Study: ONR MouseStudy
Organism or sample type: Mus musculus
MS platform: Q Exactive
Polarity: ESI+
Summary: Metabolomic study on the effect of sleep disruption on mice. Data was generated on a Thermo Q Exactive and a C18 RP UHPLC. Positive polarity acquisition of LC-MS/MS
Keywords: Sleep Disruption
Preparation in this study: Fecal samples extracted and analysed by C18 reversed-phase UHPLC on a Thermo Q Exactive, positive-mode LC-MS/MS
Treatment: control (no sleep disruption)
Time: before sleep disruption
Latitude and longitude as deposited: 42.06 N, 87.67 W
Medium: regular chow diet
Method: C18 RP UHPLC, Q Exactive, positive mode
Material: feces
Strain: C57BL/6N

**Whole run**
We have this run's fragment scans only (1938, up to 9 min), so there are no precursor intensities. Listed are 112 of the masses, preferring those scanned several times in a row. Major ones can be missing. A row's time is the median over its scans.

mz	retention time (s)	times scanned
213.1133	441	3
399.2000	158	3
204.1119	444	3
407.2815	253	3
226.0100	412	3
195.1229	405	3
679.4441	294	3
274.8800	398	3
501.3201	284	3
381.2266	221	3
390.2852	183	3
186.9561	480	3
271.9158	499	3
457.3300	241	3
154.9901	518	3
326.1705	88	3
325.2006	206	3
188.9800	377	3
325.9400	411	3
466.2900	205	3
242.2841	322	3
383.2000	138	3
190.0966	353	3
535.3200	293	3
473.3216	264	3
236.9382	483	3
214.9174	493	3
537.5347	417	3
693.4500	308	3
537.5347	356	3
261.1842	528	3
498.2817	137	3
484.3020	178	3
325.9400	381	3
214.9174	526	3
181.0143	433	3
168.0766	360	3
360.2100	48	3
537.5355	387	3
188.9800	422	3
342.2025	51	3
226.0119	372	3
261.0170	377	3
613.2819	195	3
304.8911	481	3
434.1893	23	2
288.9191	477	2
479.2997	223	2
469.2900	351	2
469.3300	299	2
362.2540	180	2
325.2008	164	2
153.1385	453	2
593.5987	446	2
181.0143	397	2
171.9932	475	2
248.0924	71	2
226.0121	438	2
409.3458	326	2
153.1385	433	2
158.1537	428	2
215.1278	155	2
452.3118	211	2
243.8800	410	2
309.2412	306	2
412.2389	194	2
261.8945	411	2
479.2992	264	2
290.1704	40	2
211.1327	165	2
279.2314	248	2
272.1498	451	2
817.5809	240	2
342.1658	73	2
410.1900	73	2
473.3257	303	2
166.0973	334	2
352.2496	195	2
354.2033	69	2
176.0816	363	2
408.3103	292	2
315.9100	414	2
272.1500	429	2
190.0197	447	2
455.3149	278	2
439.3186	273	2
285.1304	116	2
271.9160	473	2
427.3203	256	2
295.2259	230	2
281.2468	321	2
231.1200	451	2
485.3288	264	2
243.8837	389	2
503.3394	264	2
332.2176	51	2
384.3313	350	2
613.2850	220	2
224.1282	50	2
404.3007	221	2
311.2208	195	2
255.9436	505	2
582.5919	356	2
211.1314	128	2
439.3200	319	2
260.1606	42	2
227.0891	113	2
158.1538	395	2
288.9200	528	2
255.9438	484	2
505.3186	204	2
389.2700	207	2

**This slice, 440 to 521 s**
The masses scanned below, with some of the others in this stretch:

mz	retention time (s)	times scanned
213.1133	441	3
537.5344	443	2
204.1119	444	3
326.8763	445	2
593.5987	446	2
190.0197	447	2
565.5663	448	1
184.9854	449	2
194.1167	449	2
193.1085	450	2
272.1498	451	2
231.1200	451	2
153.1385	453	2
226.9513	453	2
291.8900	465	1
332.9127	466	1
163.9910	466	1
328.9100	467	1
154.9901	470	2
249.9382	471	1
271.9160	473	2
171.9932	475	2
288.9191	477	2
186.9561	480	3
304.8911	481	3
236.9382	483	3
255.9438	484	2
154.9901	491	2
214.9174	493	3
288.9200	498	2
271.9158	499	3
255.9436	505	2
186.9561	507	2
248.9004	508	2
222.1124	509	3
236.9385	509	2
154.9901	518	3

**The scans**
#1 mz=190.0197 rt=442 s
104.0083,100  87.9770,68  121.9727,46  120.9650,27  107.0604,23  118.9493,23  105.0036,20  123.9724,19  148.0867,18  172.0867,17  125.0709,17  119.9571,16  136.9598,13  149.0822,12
Unknown.

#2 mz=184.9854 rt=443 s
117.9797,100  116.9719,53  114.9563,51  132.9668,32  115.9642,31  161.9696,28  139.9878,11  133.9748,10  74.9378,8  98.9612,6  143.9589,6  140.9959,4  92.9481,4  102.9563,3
Reads as inorganic or metal-containing ion.

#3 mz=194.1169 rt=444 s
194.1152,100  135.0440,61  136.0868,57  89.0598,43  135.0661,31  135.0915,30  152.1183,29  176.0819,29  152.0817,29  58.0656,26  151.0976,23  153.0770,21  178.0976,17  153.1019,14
Losses from the precursor: C3H9N to 135.0440. Small ions: 135.0915 C8H11N2+, 89.0598 C4H9O2+, 58.0656 C3H8N+. Often a marker: 89.0598 (polyethylene glycol unit); isomers are possible.

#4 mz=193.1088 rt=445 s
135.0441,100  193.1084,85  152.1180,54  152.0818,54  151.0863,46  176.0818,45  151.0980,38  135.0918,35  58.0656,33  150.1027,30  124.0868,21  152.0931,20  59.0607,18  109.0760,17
Tentative composition C9H13N4O+. Another ion of the same compound would help confirm this.
Assigned peaks: m/z 58.0656 C3H8N+ | m/z 59.0607 C2H7N2+ | m/z 109.0760 C6H9N2+ | m/z 124.0868 C6H10N3+ | m/z 135.0918 C8H11N2+ | m/z 150.1027 C8H12N3+ | m/z 151.0863 C8H11N2O+ | m/z 151.0980 C7H11N4+ | m/z 152.0818 C7H10N3O+ | m/z 176.0818 C9H10N3O+ | m/z 193.1084 precursor

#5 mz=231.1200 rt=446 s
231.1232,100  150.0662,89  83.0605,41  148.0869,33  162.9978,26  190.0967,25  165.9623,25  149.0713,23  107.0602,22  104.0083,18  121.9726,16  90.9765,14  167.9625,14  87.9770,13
Small ions: 107.0602 C6H7N2+, 83.0605 C4H7N2+.

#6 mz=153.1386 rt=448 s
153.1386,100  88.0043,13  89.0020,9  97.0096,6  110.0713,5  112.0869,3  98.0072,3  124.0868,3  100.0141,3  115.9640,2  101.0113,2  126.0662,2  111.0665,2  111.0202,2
Tentative composition C9H17N2+. This spectrum alone may not be enough to confirm it.

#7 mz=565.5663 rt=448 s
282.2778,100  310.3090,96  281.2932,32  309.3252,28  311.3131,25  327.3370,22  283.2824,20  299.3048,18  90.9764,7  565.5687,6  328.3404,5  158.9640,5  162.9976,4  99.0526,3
[M+H]+ of C36H72N2O2; probably N-[2-(hexadecanoylamino)ethyl]octadecanamide, CCCCCCCCCCCCCCCCCC(=O)NCCNC(=O)CCCCCCCCCCCCCCC or a near isomer. Class: Fatty Acyls.
Assigned peaks: m/z 282.2778 C18H36NO+ | m/z 299.3048 C18H39N2O+ | m/z 309.3252 C20H41N2+ | m/z 310.3090 C20H40NO+ | m/z 327.3370 C20H43N2O+ | m/z 565.5687 precursor

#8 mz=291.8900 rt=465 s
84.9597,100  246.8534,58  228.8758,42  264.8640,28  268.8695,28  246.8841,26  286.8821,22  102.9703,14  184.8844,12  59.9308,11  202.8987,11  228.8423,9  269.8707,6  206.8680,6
Reads as inorganic or metal-containing ion.

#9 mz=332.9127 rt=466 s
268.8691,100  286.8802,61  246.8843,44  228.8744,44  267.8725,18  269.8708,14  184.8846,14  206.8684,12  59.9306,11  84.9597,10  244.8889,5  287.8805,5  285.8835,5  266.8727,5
Reads as inorganic or metal-containing ion.

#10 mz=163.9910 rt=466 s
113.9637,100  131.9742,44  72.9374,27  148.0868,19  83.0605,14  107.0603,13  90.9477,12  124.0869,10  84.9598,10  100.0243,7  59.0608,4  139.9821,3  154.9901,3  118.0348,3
Reads as inorganic or metal-containing ion.

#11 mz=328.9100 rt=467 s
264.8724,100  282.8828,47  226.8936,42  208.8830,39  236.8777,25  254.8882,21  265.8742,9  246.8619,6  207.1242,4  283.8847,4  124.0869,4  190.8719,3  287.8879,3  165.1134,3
Reads as inorganic or metal-containing ion.

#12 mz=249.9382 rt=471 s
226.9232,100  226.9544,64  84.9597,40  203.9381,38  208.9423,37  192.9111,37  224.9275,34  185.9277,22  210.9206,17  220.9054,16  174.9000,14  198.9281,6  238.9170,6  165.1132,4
Reads as inorganic or metal-containing ion.

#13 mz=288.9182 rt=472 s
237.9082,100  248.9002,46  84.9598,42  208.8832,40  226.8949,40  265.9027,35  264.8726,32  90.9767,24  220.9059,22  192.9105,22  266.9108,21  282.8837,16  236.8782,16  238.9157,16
Reads as inorganic or metal-containing ion.

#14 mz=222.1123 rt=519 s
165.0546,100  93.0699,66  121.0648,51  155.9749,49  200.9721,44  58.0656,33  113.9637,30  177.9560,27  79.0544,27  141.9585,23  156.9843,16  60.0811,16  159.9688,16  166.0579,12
C12H16NO3+; most likely C12H15NO3 as [M+H]+. No structure assigned.
Assigned peaks: m/z 58.0656 C3H8N+ | m/z 60.0811 C3H10N+ | m/z 79.0544 C6H7+ | m/z 93.0699 C7H9+ | m/z 121.0648 C8H9O+ | m/z 165.0546 C9H9O3+

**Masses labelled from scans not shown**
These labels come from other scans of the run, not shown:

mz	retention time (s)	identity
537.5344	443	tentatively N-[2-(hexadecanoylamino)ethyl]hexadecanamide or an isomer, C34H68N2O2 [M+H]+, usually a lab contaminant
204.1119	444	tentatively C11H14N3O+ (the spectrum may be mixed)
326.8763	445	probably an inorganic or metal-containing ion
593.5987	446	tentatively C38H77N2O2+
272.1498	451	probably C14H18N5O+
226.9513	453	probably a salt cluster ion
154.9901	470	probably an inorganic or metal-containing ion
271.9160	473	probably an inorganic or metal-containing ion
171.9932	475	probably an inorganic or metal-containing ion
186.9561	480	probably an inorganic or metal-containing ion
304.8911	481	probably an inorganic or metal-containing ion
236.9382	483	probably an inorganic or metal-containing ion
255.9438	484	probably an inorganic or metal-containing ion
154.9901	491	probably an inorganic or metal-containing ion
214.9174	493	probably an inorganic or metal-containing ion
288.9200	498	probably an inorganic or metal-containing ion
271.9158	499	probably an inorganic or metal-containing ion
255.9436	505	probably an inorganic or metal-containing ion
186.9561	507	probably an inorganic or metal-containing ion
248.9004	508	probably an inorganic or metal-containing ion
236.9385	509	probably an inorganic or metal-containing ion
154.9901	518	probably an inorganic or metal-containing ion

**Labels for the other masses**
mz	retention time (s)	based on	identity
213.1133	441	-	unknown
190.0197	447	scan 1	unknown
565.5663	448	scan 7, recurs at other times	likely N-[2-(hexadecanoylamino)ethyl]octadecanamide or an isomer, C36H72N2O2 [M+H]+, usually a lab contaminant (perhaps background, or a peak's tail)
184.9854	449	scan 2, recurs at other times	probably an inorganic or metal-containing ion (perhaps background, or a peak's tail)
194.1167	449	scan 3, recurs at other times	unknown (perhaps background, or a peak's tail)
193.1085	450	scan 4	tentatively C9H13N4O+
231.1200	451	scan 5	unknown
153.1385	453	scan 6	tentatively C9H17N2+
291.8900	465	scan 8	probably an inorganic or metal-containing ion
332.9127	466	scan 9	probably an inorganic or metal-containing ion
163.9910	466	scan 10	probably an inorganic or metal-containing ion
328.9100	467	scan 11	probably an inorganic or metal-containing ion
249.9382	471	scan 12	probably an inorganic or metal-containing ion
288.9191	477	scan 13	probably an inorganic or metal-containing ion
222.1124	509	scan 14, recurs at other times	probably C12H15NO3 [M+H]+ (perhaps background, or a peak's tail)